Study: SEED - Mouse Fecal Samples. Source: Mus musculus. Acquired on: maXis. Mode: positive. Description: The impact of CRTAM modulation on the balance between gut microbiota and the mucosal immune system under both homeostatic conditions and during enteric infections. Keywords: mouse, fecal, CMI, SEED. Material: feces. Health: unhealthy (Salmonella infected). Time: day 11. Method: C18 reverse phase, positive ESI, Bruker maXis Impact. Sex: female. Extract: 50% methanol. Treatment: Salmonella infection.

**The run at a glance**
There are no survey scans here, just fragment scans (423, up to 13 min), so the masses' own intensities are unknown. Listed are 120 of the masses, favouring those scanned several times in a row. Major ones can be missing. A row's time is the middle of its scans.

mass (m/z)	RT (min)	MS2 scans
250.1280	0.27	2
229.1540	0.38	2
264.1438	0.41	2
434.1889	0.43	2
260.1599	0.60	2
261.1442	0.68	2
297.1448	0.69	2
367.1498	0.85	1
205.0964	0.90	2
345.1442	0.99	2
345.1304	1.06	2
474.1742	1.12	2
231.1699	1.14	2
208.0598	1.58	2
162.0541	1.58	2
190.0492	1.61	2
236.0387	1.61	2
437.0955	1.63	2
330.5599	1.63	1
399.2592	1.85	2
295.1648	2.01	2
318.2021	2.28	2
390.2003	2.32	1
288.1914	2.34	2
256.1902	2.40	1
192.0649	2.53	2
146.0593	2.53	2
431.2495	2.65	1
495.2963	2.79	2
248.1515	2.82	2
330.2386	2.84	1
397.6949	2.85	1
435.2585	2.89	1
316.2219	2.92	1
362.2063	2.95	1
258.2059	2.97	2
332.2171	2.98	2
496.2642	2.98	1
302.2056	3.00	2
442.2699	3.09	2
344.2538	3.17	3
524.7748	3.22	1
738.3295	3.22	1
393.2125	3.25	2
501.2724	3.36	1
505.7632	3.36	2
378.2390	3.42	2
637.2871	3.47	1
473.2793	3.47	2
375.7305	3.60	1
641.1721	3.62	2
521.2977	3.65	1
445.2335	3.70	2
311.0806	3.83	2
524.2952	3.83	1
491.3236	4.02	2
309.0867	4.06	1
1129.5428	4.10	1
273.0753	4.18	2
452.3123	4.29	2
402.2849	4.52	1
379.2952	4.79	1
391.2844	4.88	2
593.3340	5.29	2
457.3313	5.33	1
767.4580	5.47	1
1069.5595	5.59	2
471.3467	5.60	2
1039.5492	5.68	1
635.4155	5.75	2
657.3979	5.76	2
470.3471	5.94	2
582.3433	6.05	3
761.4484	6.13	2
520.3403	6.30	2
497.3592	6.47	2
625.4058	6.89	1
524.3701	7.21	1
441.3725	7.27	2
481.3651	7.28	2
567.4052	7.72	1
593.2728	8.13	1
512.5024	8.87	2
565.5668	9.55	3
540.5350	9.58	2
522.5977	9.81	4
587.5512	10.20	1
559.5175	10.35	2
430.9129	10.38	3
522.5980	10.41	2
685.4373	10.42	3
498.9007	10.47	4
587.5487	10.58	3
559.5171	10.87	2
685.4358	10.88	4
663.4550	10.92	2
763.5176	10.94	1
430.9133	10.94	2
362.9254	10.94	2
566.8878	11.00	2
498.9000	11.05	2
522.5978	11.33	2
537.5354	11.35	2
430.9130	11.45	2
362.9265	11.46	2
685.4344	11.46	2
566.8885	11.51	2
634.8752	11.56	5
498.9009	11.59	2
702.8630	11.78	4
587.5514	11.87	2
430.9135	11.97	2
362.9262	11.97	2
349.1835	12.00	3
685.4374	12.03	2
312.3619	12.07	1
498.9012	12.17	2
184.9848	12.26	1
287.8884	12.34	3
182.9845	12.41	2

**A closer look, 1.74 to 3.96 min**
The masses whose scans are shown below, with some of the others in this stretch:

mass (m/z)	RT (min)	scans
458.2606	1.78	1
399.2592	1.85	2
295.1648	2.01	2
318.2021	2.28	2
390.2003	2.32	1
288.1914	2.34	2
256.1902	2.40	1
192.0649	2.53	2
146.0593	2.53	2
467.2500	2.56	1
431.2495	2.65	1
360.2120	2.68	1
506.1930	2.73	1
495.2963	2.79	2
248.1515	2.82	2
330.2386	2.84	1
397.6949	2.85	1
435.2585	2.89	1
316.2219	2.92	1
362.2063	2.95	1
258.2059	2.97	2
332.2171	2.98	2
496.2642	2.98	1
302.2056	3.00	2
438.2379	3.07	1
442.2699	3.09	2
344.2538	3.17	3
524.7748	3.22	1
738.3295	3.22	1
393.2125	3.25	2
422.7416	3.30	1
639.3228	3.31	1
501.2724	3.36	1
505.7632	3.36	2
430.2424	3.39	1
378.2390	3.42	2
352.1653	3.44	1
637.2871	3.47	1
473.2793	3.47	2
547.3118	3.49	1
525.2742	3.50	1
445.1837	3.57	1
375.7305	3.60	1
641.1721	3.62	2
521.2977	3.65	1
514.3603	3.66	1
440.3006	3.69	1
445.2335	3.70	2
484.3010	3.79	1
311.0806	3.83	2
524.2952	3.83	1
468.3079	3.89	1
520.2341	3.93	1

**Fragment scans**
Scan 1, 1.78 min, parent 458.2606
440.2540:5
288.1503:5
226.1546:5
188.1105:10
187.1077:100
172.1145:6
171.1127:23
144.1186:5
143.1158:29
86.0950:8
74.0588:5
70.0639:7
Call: Small ions: 74.0588 C3H8NO+, 70.0639 C4H8N+. No formula scored well. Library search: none.

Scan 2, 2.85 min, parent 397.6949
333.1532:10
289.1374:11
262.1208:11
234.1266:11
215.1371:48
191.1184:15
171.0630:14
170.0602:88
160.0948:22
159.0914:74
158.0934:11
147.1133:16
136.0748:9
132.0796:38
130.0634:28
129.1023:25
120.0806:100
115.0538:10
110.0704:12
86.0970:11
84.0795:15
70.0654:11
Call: Small ions: 132.0796 C9H10N+, 129.1023 C6H13N2O+, 120.0806 C8H10N+, 115.0538 C9H7+, 110.0704 C5H8N3+, 84.0795 C5H10N+, 70.0654 C4H8N+. No formula scored well. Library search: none.

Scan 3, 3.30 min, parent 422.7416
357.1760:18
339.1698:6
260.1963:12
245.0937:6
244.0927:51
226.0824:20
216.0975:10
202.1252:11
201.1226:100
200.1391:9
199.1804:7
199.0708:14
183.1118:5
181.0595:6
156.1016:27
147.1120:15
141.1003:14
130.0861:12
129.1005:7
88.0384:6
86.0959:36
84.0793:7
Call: Small ions: 156.1016 C8H14NO2+, 147.1120 C6H15N2O2+, 130.0861 C6H12NO2+, 88.0384 C3H6NO2+, 86.0959 C5H12N+. No formula scored well. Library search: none.

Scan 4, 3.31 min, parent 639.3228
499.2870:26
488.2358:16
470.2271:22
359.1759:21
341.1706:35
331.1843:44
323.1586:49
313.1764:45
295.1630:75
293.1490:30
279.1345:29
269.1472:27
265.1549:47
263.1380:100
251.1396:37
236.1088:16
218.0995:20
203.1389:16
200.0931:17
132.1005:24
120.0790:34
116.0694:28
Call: Ion formula probably C30H47N4O11+. (p = 0.64).
Candidates for C30H46N4O11 [M+H]+, with the chance of each:
- CC(C)CC(NC(=O)C(NCC(=O)C(O)C(O)C(O)CO)C(C)O)C(=O)NC(Cc1ccccc1)C(=O)N1CCCC1C(=O)O (in silico) 0.14
- other 0.86
Peak formulas, by exact mass:
- 116.0694 C5H10NO2+
- 132.1005 C6H14NO2+
- 200.0931 C12H12N2O+•
- 203.1389 C9H19N2O3+
- 251.1396 C16H17N3+•
- 263.1380 C14H19N2O3+
- 265.1549 C14H21N2O3+
- 269.1472 C13H21N2O4+
- 279.1345 C17H17N3O+•
- 293.1490 C15H21N2O4+
- 295.1630 C15H23N2O4+
- 313.1764 C18H23N3O2+•
- 323.1586 C16H23N2O5+
- 331.1843 C15H27N2O6+
- 341.1706 C16H25N2O6+
- 359.1759 C11H27N4O9+
- 470.2271 C27H34O7+•
- 488.2358 C25H34N3O7+

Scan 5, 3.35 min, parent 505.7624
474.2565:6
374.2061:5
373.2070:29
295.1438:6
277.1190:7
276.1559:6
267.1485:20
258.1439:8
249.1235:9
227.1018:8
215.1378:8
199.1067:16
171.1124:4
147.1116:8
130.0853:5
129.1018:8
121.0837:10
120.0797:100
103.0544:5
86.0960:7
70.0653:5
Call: Small ions: 147.1116 C6H15N2O2+, 129.1018 C6H13N2O+, 120.0797 C8H10N+, 86.0960 C5H12N+, 70.0653 C4H8N+. No formula scored well. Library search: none.

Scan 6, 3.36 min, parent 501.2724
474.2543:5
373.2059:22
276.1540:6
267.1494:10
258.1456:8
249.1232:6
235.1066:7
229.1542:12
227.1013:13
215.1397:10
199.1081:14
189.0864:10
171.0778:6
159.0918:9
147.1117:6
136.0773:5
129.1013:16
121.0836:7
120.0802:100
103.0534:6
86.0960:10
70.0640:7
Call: Small ions: 147.1117 C6H15N2O2+, 120.0802 C8H10N+, 103.0534 C8H7+, 86.0960 C5H12N+, 70.0640 C4H8N+. No formula scored well. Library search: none.

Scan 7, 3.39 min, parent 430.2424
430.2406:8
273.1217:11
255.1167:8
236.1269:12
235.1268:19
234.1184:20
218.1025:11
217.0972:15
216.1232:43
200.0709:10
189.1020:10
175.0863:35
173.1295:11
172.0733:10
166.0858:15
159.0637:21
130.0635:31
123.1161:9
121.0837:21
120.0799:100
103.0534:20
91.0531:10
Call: Ion formula probably C21H36NO8+. This scan alone may not settle the call. (p = 0.71).
Candidates for C21H35NO8 [M+H]+, with the chance of each:
- COC(=O)CCC(=O)OCCN1C(C)(C)CC(OC(=O)CCC(=O)OC)CC1(C)C 0.27
- CC1(C)CC(OC(=O)CCCC(=O)O)CC(C)(C)N1CCOC(=O)CCCC(=O)O (in silico) 0.03
- other 0.70
Peak formulas, by exact mass:
- 91.0531 C7H7+
- 103.0534 C8H7+
- 120.0799 C8H10N+
- 123.1161 C9H15+
- 130.0635 C9H8N+
- 159.0637 C7H11O4+
- 166.0858 C9H12NO2+
- 216.1232 C10H18NO4+
- 218.1025 C9H16NO5+
- 236.1269 C13H18NO3+
- 430.2406 precursor

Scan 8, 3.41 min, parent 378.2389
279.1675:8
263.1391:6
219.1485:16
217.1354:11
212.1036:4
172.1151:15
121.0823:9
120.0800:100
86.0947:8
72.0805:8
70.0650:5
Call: Ion C20H32N3O4+, likely [M+H]+ of C20H31N3O4; structure open. (p = 0.96).
Candidates for C20H31N3O4 [M+H]+, with the chance of each:
- Phe-Val-Ile, CCC(C)C(NC(=O)C(NC(=O)C(N)Cc1ccccc1)C(C)C)C(=O)O 0.05
- Phe-Leu-Val, CC(C)CC(NC(=O)C(N)Cc1ccccc1)C(=O)NC(C(=O)O)C(C)C 0.05
- Phe-Ile-Val, CCC(C)C(NC(=O)C(N)Cc1ccccc1)C(=O)NC(C(=O)O)C(C)C 0.04
- other 0.86
Peak formulas, by exact mass:
- 70.0650 C4H8N+
- 72.0805 C4H10N+
- 120.0800 C8H10N+
- 219.1485 C13H19N2O+
- 263.1391 C14H19N2O3+
- 279.1675 C15H23N2O3+ loss of C5H9NO

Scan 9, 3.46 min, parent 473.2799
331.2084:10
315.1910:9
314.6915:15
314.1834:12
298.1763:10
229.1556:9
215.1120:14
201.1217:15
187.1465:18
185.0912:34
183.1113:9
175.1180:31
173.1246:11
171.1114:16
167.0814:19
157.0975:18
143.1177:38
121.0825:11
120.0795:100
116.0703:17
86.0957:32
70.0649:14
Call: Ion C22H41N4O5S+, likely [M+H]+ of C22H40N4O5S; structure open. This scan alone may not settle the call. (p = 0.81).
Peak formulas, by exact mass:
- 70.0649 C4H8N+
- 86.0957 C5H12N+
- 116.0703 C5H10NO2+
- 120.0795 C8H10N+
- 143.1177 C7H15N2O+
- 167.0814 C8H11N2O2+
- 171.1114 C8H15N2O2+
- 175.1180 C6H15N4O2+
- 183.1113 C9H15N2O2+
- 185.0912 C8H13N2O3+
- 187.1465 C14H19+
- 201.1217 C9H17N2O3+
- 215.1120 C8H15N4O3+
- 314.1834 C15H26N2O5+•
- 315.1910 C15H27N2O5+

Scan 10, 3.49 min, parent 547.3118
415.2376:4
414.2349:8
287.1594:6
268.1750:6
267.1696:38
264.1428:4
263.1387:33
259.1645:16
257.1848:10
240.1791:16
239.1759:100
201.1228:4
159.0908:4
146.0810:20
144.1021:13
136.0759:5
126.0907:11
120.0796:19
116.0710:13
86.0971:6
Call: Ion C28H43N4O7+, likely [M+H]+ of C28H42N4O7; structure open. (p = 0.90).
Peak formulas, by exact mass:
- 116.0710 C5H10NO2+
- 120.0796 C8H10N+
- 126.0907 C7H12NO+
- 136.0759 C8H10NO+
- 144.1021 C7H14NO2+
- 146.0810 C6H12NO3+
- 159.0908 C10H11N2+
- 201.1228 C9H17N2O3+
- 257.1848 C13H25N2O3+
- 259.1645 C12H23N2O4+
- 263.1387 C14H19N2O3+
- 267.1696 C14H23N2O3+
- 287.1594 C13H23N2O5+
- 414.2349 C23H32N3O4+

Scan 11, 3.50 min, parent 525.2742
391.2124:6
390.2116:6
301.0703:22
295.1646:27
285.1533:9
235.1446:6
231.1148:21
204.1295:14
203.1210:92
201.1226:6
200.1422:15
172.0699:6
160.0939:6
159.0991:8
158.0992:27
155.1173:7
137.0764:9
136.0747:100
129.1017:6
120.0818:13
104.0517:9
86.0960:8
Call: Ion formula probably C25H41N4O6S+. (p = 0.82).
Candidates for C25H40N4O6S [M+H]+, with the chance of each:
- CSCCC(N)C(=O)NC(C(=O)NC(Cc1ccc(O)cc1)C(=O)NC(CC(C)C)C(=O)O)C(C)C (in silico) 0.05
- CCC(C)C(NC(=O)C(Cc1ccc(O)cc1)NC(=O)C(NC(=O)C(N)CCSC)C(C)C)C(=O)O (in silico) 0.05
- other 0.90
Peak formulas, by exact mass:
- 86.0960 C5H12N+
- 104.0517 C4H10NS+
- 129.1017 C6H13N2O+
- 136.0747 C8H10NO+
- 155.1173 C8H15N2O+
- 158.0992 C8H16NS+
- 172.0699 C6H10N3O3+
- 200.1422 C14H18N+
- 201.1226 C9H17N2O3+
- 203.1210 C9H19N2OS+
- 295.1646 C15H23N2O4+
- 301.0703 C11H15N3O5S+•

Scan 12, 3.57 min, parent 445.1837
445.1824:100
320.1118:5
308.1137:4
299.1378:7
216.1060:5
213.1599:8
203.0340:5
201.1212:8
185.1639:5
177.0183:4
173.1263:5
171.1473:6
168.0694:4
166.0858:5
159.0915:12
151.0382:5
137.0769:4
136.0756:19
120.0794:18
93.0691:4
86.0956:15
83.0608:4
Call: Small ions: 136.0756 C8H10NO+, 120.0794 C8H10N+, 93.0691 C7H9+, 86.0956 C5H12N+, 83.0608 C4H7N2+. No formula scored well. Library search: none.

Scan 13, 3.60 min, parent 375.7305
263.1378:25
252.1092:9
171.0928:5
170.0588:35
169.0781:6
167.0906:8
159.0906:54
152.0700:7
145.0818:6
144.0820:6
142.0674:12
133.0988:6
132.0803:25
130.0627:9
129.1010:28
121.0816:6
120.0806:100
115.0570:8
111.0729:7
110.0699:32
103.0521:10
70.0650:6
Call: Small ions: 159.0906 C10H11N2+, 152.0700 C8H10NO2+, 132.0803 C9H10N+, 120.0806 C8H10N+, 110.0699 C5H8N3+, 70.0650 C4H8N+. No formula scored well. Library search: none.

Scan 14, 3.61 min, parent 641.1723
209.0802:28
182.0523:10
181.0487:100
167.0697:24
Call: Ion formula probably C28H33O17+. (p = 0.67).
Peak formulas, by exact mass:
- 167.0697 C9H11O3+
- 181.0487 C9H9O4+
- 209.0802 C11H13O4+

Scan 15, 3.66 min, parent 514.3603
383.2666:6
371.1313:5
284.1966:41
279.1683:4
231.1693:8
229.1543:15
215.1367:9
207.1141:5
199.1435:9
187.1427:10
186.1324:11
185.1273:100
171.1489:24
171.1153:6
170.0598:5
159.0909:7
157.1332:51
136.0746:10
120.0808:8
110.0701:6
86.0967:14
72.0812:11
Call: Ion C25H48N5O6+, likely [M+H]+ of C25H47N5O6; structure open. (p = 0.81).
Peak formulas, by exact mass:
- 72.0812 C4H10N+
- 86.0967 C5H12N+
- 110.0701 C5H8N3+
- 120.0808 C8H10N+
- 136.0746 C8H10NO+
- 157.1332 C8H17N2O+
- 159.0909 C10H11N2+
- 170.0598 C11H8NO+
- 171.1153 C13H15+
- 171.1489 C9H19N2O+
- 185.1273 C9H17N2O2+
- 187.1427 C9H19N2O2+
- 199.1435 C10H19N2O2+
- 229.1543 C11H21N2O3+
- 231.1693 C11H23N2O3+
- 279.1683 C15H23N2O3+
- 383.2666 C24H35N2O2+

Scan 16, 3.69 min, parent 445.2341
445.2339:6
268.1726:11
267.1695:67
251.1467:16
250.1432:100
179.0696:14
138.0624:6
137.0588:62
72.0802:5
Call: Tentatively JBIR-94, COc1cc(CCC(=O)NCCCCNC(=O)CCc2ccc(O)c(OC)c2)ccc1O (C24H32N2O6, [M+H]+). (p = 0.69). Class: Phenols.
Candidates for C24H32N2O6 [M+H]+, with the chance of each:
- JBIR-94, COc1cc(CCC(=O)NCCCCNC(=O)CCc2ccc(O)c(OC)c2)ccc1O 0.69
- other 0.31
Peak formulas, by exact mass:
- 72.0802 C4H10N+
- 137.0588 C8H9O2+
- 179.0696 C10H11O3+
- 250.1432 C14H20NO3+
- 267.1695 C14H23N2O3+
- 445.2339 precursor

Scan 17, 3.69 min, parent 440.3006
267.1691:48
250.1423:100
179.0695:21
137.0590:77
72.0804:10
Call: Ion formula probably C24H42NO6+. This scan alone may not settle the call. (p = 0.78).
Peak formulas, by exact mass:
- 137.0590 C8H9O2+
- 179.0695 C10H11O3+
- 250.1423 C14H20NO3+

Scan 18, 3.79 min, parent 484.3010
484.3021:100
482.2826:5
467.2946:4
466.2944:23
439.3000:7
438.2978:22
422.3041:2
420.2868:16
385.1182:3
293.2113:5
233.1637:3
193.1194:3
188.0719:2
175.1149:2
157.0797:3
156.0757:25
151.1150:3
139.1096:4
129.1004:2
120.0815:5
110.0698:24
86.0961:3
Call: Ion formula probably C24H42N3O7+. This scan alone may not settle the call.

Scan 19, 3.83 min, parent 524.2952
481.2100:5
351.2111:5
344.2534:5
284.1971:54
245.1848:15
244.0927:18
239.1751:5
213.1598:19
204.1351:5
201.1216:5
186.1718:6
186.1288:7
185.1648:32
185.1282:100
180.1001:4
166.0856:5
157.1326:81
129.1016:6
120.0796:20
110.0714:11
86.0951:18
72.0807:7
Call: Small ions: 120.0796 C8H10N+, 86.0951 C5H12N+, 72.0807 C4H10N+. No formula scored well. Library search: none.

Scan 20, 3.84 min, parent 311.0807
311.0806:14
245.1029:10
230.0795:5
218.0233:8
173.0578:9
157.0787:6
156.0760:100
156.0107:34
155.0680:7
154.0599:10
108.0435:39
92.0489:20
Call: [M+H]+ of C12H14N4O4S, probably Sulfadimethoxine, COc1cc(NS(=O)(=O)c2ccc(N)cc2)nc(OC)n1. (p = 0.79). Class: Benzene and substituted derivatives.
Candidates for C12H14N4O4S [M+H]+, with the chance of each:
- Sulfadimethoxine, COc1cc(NS(=O)(=O)c2ccc(N)cc2)nc(OC)n1 0.79
- sulphamoprine, COc1cc(OC)nc(NS(=O)(=O)c2ccc(N)cc2)n1 0.09
- Sulfadoxine, COc1ncnc(NS(=O)(=O)c2ccc(N)cc2)c1OC 0.05
- other 0.07
Peak formulas, by exact mass:
- 92.0489 C6H6N+ (piece *c1ccc(N)cc1)
- 108.0435 C6H6NO+
- 154.0599 C6H8N3O2+ (piece *Nc1cc(OC)nc(OC)n1)
- 156.0107 C6H6NO2S+ (piece *S(=O)(=O)c1ccc(N)cc1)
- 156.0760 C6H10N3O2+ (piece *Nc1cc(OC)nc(OC)n1)
- 245.1029 C12H13N4O2+ loss of H2O2S
- 311.0806 precursor

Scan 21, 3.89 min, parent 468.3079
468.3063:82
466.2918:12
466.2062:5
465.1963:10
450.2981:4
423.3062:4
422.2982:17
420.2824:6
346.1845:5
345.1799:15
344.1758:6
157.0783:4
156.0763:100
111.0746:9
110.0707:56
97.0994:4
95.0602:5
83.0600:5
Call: Ion formula probably C24H42N3O6+. This scan alone may not settle the call. (p = 0.88).
Peak formulas, by exact mass:
- 83.0600 C4H7N2+
- 95.0602 C5H7N2+
- 110.0707 C5H8N3+
- 156.0763 C6H10N3O2+
- 420.2824 C23H38N3O4+ loss of CH4O2
- 422.2982 C23H40N3O4+ loss of CH2O2
- 468.3063 precursor

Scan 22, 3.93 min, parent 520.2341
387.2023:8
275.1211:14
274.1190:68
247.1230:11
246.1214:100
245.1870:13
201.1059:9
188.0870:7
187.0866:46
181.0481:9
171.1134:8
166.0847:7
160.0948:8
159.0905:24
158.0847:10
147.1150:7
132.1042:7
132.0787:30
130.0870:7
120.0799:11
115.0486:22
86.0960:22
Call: Small ions: 159.0905 C10H11N2+, 120.0799 C8H10N+, 86.0960 C5H12N+. No formula scored well. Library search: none.

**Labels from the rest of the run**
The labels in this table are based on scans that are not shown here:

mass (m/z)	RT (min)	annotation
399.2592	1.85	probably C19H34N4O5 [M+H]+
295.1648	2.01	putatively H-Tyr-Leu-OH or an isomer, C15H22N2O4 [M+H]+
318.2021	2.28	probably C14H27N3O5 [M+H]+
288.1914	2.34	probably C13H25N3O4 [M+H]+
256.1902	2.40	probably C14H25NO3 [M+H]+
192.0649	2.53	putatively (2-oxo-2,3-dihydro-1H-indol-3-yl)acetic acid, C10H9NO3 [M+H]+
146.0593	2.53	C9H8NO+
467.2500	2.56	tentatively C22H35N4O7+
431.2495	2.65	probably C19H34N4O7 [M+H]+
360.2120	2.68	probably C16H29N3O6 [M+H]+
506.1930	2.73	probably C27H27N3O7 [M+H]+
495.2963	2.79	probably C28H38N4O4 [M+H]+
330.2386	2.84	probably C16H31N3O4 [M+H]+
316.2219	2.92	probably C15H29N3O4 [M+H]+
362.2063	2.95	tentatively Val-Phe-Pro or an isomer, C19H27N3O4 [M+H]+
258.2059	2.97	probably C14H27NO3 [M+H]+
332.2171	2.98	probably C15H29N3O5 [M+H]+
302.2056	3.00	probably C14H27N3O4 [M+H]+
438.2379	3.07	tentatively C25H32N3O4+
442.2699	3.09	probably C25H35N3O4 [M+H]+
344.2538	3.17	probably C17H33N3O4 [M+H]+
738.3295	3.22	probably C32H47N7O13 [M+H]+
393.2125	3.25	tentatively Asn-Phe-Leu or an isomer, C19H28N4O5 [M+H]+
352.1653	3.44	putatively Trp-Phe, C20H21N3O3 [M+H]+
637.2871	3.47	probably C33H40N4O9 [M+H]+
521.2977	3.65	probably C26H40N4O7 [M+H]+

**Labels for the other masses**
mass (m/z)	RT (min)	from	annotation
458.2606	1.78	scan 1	no label
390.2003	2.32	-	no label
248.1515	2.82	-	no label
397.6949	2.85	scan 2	no label
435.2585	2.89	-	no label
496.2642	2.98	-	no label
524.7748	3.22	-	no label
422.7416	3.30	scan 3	no label
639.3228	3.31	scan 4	tentatively C30H47N4O11+
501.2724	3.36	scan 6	no label
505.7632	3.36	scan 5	no label
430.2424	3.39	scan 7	tentatively C21H36NO8+
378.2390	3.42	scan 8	probably C20H31N3O4 [M+H]+
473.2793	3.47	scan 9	probably C22H40N4O5S [M+H]+
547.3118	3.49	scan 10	probably C28H42N4O7 [M+H]+
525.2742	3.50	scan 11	tentatively C25H41N4O6S+
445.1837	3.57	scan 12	no label
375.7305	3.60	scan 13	no label
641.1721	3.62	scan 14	tentatively C28H33O17+
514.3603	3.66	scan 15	probably C25H47N5O6 [M+H]+
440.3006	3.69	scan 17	tentatively C24H42NO6+
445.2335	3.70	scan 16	tentatively JBIR-94, C24H32N2O6 [M+H]+
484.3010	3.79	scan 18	tentatively C24H42N3O7+
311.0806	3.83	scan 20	likely Sulfadimethoxine, C12H14N4O4S [M+H]+, often an added standard
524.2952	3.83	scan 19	no label
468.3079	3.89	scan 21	tentatively C24H42N3O6+
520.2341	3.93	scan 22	no label